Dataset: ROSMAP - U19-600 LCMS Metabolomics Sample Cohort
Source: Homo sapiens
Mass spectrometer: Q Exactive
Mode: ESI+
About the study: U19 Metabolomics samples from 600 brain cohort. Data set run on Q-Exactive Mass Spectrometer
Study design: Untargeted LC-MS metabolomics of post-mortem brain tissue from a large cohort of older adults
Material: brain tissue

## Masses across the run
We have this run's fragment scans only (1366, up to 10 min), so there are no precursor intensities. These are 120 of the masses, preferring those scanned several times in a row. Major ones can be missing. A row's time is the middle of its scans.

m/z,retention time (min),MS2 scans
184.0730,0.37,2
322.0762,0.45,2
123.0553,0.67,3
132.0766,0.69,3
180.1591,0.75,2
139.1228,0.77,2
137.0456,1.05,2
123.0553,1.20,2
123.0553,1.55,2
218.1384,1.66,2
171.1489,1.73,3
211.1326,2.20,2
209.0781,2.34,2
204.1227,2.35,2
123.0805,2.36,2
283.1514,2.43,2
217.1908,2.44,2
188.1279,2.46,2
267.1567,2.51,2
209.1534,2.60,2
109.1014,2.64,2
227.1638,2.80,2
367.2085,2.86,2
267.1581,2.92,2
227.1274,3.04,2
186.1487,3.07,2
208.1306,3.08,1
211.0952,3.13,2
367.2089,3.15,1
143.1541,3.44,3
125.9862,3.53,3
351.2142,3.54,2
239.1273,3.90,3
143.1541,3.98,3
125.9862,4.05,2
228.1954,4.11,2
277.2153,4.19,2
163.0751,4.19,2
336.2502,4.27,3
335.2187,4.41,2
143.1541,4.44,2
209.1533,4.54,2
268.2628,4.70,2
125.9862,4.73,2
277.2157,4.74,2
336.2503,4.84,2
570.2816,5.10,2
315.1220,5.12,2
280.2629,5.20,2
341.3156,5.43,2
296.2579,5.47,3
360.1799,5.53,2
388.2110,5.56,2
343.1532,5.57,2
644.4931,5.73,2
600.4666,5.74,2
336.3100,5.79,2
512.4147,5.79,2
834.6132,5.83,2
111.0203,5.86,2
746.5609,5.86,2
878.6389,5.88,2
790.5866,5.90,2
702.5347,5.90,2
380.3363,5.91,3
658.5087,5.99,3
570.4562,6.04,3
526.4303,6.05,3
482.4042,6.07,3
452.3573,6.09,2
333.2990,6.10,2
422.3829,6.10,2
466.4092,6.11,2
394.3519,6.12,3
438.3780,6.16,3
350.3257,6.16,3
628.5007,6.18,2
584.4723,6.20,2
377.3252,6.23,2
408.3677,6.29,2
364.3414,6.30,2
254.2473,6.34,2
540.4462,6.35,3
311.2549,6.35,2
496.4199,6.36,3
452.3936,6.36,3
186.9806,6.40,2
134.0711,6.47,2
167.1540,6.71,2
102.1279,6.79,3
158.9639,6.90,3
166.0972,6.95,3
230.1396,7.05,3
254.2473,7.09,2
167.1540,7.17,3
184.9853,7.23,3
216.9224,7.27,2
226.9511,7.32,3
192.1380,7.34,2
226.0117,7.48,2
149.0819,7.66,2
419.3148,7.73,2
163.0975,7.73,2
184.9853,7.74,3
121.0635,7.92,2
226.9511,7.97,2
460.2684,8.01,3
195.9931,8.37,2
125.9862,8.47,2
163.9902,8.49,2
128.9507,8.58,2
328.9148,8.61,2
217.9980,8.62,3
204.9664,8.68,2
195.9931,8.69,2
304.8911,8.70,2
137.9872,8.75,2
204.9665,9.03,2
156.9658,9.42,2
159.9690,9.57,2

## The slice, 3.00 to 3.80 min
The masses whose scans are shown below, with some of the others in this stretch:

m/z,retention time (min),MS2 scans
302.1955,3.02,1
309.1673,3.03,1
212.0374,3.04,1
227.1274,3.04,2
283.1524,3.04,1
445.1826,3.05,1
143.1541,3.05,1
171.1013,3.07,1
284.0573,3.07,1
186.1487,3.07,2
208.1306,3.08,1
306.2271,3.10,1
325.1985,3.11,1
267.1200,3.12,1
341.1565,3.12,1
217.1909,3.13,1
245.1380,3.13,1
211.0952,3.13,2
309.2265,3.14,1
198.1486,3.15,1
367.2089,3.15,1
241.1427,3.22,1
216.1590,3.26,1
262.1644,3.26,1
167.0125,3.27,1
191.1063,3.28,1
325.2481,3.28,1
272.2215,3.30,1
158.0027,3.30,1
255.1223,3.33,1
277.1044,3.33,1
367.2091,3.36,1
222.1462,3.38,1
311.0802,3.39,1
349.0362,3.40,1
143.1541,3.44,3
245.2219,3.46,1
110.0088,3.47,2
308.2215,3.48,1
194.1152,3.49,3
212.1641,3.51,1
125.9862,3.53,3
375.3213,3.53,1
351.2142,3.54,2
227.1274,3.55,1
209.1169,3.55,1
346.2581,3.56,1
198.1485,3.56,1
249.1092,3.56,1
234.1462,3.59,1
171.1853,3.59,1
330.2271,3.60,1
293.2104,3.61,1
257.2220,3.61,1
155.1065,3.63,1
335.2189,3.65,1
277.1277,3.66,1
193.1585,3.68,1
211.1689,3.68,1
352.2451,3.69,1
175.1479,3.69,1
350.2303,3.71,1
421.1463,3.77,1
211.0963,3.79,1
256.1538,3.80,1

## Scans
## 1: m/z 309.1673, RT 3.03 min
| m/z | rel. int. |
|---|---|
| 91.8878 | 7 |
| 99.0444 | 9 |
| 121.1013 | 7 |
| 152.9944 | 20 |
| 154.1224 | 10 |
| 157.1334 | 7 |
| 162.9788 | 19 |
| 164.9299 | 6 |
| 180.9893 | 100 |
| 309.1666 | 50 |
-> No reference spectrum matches. Formula: undetermined. Low-mass fragments fit 157.1334 C8H17N2O+, 154.1224 C9H16NO+, 121.1013 C9H13+, 99.0444 C5H7O2+.

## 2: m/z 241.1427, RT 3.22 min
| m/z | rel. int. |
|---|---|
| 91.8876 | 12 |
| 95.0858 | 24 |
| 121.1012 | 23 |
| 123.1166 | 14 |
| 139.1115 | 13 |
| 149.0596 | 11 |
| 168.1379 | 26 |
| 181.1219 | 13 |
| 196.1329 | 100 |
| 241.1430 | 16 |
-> Tentative composition C13H21O4+. Some main peaks are unassigned, so the spectrum may be mixed.

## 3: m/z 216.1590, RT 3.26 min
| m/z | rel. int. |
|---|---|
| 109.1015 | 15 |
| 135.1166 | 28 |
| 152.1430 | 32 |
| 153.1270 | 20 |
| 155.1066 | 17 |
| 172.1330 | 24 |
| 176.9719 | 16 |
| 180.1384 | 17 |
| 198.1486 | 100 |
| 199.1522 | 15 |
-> Likely formula C11H21NO3 ([M+H]+, ion C11H22NO3+). Estimated probability 0.86.
Peak assignments: 198.1486 C11H20NO2+ (H2O lost); 180.1384 C11H18NO+ (2 H2O lost); 172.1330 C9H18NO2+ (C2H4O lost); 155.1066 C9H15O2+ (C2H7NO lost); 153.1270 C10H17O+ (CH5NO2 lost); 152.1430 C10H18N+ (CH2O2 + H2O lost); 135.1166 C10H15+; 109.1015 C8H13+ (C3H9NO3 lost)
Structure candidates for C11H21NO3 [M+H]+, most likely first: 11-amino-11-oxoundecanoic acid, NC(=O)CCCCCCCCCC(=O)O (in silico), p=17%; something else, p=83%

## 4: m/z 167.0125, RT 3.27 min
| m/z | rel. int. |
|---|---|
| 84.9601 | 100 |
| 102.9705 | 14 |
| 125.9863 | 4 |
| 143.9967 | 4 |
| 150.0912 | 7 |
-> Reads as inorganic or metal-containing ion. Estimated probability 0.80.

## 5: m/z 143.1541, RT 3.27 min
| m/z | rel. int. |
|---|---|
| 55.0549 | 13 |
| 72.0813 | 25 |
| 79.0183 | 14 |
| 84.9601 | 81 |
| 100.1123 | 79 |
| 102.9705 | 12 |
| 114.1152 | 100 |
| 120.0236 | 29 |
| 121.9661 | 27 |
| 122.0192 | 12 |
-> Likely formula C8H18N2 ([M+H]+, ion C8H19N2+). Estimated probability 0.73.
Peak assignments: 100.1123 C6H14N+ (C2H5N lost); 72.0813 C4H10N+ (C4H9N lost); 55.0549 C4H7+ (C4H12N2 lost)

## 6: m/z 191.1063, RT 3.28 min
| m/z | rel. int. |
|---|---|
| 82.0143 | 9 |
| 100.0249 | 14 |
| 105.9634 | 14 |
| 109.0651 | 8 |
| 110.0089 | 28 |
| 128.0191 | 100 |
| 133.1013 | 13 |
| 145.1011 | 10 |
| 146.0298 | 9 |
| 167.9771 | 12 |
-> Tentative composition C12H15O2+. A better scan would help confirm this. Some main peaks are unassigned, so the spectrum may be mixed.

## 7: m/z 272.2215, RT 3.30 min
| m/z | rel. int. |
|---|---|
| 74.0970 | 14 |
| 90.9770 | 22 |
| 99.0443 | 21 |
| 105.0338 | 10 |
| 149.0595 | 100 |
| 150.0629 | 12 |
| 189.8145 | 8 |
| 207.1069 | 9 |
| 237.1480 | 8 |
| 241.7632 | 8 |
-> Tentative composition C15H30NO3+.

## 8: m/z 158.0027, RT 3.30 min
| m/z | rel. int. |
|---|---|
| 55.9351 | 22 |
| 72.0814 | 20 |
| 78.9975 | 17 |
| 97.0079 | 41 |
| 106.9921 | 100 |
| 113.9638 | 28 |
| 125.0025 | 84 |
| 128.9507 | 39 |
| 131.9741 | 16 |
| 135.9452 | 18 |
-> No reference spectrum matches. Formula: undetermined.

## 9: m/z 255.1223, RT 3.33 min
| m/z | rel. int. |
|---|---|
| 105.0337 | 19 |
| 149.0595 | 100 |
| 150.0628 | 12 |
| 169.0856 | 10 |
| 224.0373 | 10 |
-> [M+H]+ of C13H18O5, probably 2-[2-(2-hydroxyethoxy)ethoxy]ethyl benzoate, O=C(OCCOCCOCCO)c1ccccc1. Estimated probability 0.77. Likely class: Benzene and substituted derivatives.
Peak assignments: 169.0856 C9H13O3+ (C4H6O2 lost); 149.0595 C9H9O2+ (C4H10O3 lost); 105.0337 C7H5O+ benzoyl
Structure candidates for C13H18O5 [M+H]+, most likely first: 2-[2-(2-hydroxyethoxy)ethoxy]ethyl benzoate, O=C(OCCOCCOCCO)c1ccccc1, p=77%; something else, p=23%

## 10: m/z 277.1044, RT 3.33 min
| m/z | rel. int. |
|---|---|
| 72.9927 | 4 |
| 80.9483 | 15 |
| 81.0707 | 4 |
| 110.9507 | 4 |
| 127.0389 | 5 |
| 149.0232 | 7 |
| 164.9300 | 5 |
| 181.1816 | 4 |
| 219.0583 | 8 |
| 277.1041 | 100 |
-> Comes out with scan 9, and together they fit one molecule, C13H18O5, as [M+H]+ there and [M+Na]+ here. So this ion is probably C13H18NaO5+.

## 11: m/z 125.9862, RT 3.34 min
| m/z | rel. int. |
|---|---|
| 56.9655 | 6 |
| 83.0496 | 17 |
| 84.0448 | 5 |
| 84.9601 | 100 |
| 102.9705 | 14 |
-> Likely calcium adduct ion: CaC3H4NO2+. Estimated probability 0.65.

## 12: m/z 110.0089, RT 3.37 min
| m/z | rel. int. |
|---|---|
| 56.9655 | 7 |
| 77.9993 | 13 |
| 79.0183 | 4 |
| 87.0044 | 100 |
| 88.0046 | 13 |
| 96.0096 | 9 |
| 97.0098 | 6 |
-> Likely magnesium adduct ion: MgC3H4NO2+. Estimated probability 0.94.

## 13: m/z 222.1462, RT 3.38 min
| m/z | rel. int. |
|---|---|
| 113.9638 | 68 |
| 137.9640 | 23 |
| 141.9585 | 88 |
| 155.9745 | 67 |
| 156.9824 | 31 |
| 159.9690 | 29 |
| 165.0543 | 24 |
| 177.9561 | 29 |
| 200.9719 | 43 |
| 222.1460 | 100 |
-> The ion is C11H21NNaO2+. Another ion of the same compound would help confirm this. Some main peaks are unassigned, so the spectrum may be mixed.

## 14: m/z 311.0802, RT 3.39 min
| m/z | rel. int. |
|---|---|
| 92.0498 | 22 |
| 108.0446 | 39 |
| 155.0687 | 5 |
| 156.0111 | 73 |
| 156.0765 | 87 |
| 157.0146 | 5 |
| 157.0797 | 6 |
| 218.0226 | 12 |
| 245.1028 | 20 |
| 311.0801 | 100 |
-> Putatively Sulfadimethoxine (C12H14N4O4S, [M+H]+): COc1cc(NS(=O)(=O)c2ccc(N)cc2)nc(OC)n1 Could also be Sulfadoxine (COc1ncnc(NS(=O)(=O)c2ccc(N)cc2)c1OC).
Peak assignments: 311.0801 precursor; 245.1028 C12H13N4O2+ (H2O2S lost); 218.0226 C6H8N3O4S+ (C6H7N lost); 156.0765 C6H10N3O2+ (C6H5NO2S lost); 156.0111 C6H6NO2S+ (C6H9N3O2 lost); 108.0446 C6H6NO+; 92.0498 C6H6N+

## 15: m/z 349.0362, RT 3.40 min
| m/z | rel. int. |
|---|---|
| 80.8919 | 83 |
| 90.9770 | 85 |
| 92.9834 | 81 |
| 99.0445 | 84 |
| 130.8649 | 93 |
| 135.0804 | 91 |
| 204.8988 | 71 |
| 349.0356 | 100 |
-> Comes out with scan 14, and the two masses fit one molecule, C12H14N4O4S, as [M+H]+ there and [M+K]+ here. The ion is then C12H14KN4O4S+.

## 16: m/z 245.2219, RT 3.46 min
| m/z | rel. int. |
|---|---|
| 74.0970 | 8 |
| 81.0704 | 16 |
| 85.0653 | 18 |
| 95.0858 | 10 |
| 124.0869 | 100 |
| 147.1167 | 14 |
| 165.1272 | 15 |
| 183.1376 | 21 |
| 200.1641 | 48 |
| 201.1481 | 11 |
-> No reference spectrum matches. Formula: undetermined. Precursor loses C2H7N to 200.1641. Low-mass fragments fit 85.0653 C5H9O+.

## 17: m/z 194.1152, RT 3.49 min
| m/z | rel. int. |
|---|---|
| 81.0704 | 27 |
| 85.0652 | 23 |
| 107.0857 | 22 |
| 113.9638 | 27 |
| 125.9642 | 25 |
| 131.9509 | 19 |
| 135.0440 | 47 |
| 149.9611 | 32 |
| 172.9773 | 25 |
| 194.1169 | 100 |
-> Reads as inorganic or metal-containing ion. A better scan would help confirm this. Estimated probability 0.78.

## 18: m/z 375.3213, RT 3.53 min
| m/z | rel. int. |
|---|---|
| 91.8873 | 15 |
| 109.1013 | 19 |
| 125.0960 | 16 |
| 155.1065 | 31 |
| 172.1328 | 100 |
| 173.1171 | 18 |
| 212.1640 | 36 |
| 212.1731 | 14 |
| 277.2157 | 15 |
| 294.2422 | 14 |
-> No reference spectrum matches. Formula: undetermined. Low-mass fragments fit 173.1171 C9H17O3+, 155.1065 C9H15O2+, 125.0960 C8H13O+, 109.1013 C8H13+.

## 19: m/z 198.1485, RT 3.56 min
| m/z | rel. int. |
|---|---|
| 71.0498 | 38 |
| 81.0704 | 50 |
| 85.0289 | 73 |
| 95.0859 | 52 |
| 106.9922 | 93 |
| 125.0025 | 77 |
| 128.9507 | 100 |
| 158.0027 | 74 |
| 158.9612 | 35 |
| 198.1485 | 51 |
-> The ion is C11H20NO2+. A better scan would help confirm this. Some main peaks are unassigned, so the spectrum may be mixed.

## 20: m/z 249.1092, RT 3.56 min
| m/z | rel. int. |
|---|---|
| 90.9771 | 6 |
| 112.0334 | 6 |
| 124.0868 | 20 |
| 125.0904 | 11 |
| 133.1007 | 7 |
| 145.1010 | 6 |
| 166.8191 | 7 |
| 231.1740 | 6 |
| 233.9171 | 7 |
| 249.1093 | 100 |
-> Tentative composition C12H18NaO4+. A better scan would help confirm this.

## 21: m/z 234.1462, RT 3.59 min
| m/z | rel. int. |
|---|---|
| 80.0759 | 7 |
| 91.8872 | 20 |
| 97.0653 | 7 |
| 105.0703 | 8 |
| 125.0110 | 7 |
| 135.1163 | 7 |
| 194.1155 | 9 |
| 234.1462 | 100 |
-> The ion is C12H21NNaO2+. Another ion of the same compound would help confirm this.

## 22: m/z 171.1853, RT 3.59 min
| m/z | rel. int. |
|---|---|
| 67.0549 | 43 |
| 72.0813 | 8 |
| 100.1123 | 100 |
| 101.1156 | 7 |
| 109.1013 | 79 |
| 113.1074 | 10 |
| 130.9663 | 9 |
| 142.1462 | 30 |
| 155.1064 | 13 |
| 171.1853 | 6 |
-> Likely formula C10H22N2 ([M+H]+, ion C10H23N2+). Estimated probability 0.84.
Peak assignments: 171.1853 precursor; 113.1074 C6H13N2+ (C4H10 lost); 100.1123 C6H14N+ (C4H9N lost); 72.0813 C4H10N+ (C6H13N lost); 67.0549 C5H7+

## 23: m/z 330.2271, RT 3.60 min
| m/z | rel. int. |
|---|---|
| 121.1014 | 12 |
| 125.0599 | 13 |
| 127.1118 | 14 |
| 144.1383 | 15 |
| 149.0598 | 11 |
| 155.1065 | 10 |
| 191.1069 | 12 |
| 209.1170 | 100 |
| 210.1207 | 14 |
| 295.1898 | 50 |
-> Likely formula C17H28O5 ([M+NH4]+, ion C17H32NO5+). Some main peaks are unassigned, so the spectrum may be mixed.

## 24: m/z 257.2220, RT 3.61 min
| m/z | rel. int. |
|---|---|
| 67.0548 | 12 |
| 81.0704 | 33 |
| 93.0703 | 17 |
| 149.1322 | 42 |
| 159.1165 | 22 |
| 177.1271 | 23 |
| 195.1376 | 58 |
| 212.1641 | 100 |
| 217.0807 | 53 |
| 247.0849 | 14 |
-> Tentative composition C14H29N2O2+. A better scan would help confirm this. Estimated probability 0.77.
Peak assignments: 212.1641 C12H22NO2+ (C2H7N lost); 149.1322 C11H17+; 93.0703 C7H9+; 81.0704 C6H9+ (C8H20N2O2 lost); 67.0548 C5H7+ (C9H22N2O2 lost)

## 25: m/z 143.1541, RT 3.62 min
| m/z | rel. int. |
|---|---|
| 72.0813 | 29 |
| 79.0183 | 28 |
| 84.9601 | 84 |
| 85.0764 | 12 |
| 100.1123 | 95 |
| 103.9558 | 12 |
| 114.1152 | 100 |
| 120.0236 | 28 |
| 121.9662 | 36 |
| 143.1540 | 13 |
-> Likely formula C8H18N2 ([M+H]+, ion C8H19N2+). Estimated probability 0.74.
Peak assignments: 143.1540 precursor; 100.1123 C6H14N+ (C2H5N lost); 85.0764 C4H9N2+ (C4H10 lost); 72.0813 C4H10N+ (C4H9N lost)

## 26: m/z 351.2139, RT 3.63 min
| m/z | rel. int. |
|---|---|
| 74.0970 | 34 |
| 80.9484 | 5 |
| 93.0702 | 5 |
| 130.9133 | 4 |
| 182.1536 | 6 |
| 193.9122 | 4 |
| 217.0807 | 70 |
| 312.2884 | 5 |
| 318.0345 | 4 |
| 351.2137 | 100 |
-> Tentative composition C18H32NaO5+. Another ion of the same compound would help confirm this. Some main peaks are unassigned, so the spectrum may be mixed.

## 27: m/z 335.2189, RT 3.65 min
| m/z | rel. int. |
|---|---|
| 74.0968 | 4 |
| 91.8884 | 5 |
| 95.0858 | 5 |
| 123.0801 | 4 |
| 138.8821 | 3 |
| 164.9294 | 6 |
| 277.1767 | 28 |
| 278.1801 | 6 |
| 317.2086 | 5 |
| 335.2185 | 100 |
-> Tentative composition C18H32NaO4+. A better scan would help confirm this.

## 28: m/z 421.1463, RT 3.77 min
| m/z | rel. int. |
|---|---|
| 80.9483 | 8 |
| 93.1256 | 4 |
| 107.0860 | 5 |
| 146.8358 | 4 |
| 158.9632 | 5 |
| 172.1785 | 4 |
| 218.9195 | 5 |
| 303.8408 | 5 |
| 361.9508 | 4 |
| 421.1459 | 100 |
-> The ion is C19H26NaO9+. Another ion of the same compound would help confirm this.

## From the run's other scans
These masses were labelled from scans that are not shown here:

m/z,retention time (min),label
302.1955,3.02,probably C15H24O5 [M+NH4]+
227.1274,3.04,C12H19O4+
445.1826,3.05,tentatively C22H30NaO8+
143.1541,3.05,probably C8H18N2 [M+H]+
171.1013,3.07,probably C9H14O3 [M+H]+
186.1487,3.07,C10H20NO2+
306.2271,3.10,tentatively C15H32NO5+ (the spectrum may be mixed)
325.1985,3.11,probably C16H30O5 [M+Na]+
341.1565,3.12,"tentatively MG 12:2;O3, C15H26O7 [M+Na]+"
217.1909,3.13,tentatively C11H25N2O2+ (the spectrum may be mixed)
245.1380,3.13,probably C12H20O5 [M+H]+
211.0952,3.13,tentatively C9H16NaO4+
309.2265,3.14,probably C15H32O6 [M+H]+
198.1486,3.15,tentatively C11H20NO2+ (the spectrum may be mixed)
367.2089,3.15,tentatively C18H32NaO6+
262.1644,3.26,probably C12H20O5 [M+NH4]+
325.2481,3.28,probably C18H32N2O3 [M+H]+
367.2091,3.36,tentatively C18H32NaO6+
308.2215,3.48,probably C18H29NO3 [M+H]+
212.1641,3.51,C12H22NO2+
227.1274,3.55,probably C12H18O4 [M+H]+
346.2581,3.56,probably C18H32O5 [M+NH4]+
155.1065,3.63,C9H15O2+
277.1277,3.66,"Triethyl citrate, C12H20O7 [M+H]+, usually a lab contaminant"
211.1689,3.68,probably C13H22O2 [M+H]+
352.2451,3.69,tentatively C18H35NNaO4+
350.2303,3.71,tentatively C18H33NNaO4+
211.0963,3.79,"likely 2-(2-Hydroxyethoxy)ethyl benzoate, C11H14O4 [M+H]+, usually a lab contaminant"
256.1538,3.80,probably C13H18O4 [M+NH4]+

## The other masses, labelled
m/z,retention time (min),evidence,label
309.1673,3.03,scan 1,no label
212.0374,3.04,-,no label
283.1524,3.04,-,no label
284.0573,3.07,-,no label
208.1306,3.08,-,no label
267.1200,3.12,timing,probably [M+Na]+ of the molecule that gives 245.1380 (C12H20O5)
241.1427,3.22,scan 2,tentatively C13H21O4+ (the spectrum may be mixed)
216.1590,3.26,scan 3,probably C11H21NO3 [M+H]+
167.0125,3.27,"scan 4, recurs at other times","probably an inorganic or metal-containing ion (perhaps background, or a peak's tail)"
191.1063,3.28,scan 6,tentatively C12H15O2+ (the spectrum may be mixed)
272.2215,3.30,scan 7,tentatively C15H30NO3+
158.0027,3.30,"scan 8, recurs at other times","no label (perhaps background, or a peak's tail)"
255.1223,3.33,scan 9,"likely 2-[2-(2-hydroxyethoxy)ethoxy]ethyl benzoate, C13H18O5 [M+H]+, usually a lab contaminant"
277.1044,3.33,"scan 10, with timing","probably [M+Na]+ of the molecule that gives 255.1223 (likely 2-[2-(2-hydroxyethoxy)ethoxy]ethyl benzoate), usually a lab contaminant"
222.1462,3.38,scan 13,probably C11H21NNaO2+ (the spectrum may be mixed)
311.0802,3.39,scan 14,"putatively Sulfadimethoxine or an isomer, C12H14N4O4S [M+H]+, often an added standard"
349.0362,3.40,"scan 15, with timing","probably [M+K]+ of the molecule that gives 311.0802 (putatively Sulfadimethoxine or an isomer), often an added standard"
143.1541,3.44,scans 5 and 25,probably C8H18N2 [M+H]+
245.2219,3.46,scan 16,no label
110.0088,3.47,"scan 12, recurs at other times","probably a magnesium adduct ion (perhaps background, or a peak's tail)"
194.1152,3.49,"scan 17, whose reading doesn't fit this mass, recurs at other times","no label (perhaps background, or a peak's tail)"
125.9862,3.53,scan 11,probably a calcium adduct ion
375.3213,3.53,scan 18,no label
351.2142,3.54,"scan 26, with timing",probably [M+Na]+ of the molecule that gives 346.2581 (C18H32O5)
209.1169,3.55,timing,probably [M+H-H2O]+ of the molecule that gives 227.1274 (C12H18O4)
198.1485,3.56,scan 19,probably C11H20NO2+ (the spectrum may be mixed)
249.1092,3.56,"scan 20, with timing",probably [M+Na]+ of the molecule that gives 227.1274 (C12H18O4)
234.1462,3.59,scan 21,probably C12H21NNaO2+
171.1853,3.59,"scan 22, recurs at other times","probably C10H22N2 [M+H]+ (perhaps background, or a peak's tail)"
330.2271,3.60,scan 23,probably C17H28O5 [M+NH4]+ (the spectrum may be mixed)
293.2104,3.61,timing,probably [M+H-2H2O]+ of the molecule that gives 346.2581 (C18H32O5)
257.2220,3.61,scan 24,tentatively C14H29N2O2+
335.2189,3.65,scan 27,tentatively C18H32NaO4+
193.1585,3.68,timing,probably [M+H-H2O]+ of the molecule that gives 211.1689 (C13H22O2)
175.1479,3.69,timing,probably [M+H-2H2O]+ of the molecule that gives 211.1689 (C13H22O2)
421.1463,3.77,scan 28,probably C19H26NaO9+

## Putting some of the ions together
- At 3.13 min, 2 masses probably come from one molecule, C12H20O5: 245.1380 [M+H]+ and 267.1200 [M+Na]+.
- At 3.33 min, 2 masses probably come from one molecule, likely 2-[2-(2-hydroxyethoxy)ethoxy]ethyl benzoate (C13H18O5), usually a lab contaminant: 255.1223 [M+H]+ and 277.1044 [M+Na]+.
- At 3.39 min, 2 masses probably come from one molecule, putatively Sulfadimethoxine or an isomer (C12H14N4O4S), often an added standard: 311.0802 [M+H]+ and 349.0362 [M+K]+.
- At 3.55 min, 3 masses probably come from one molecule, C12H18O4: 227.1274 [M+H]+, 249.1092 [M+Na]+ and 209.1169 [M+H-H2O]+.
- At 3.56 min, 3 masses probably come from one molecule, C18H32O5: 346.2581 [M+NH4]+, 351.2142 [M+Na]+ and 293.2104 [M+H-2H2O]+.
- At 3.68 min, 3 masses probably come from one molecule, C13H22O2: 211.1689 [M+H]+, 193.1585 [M+H-H2O]+ and 175.1479 [M+H-2H2O]+.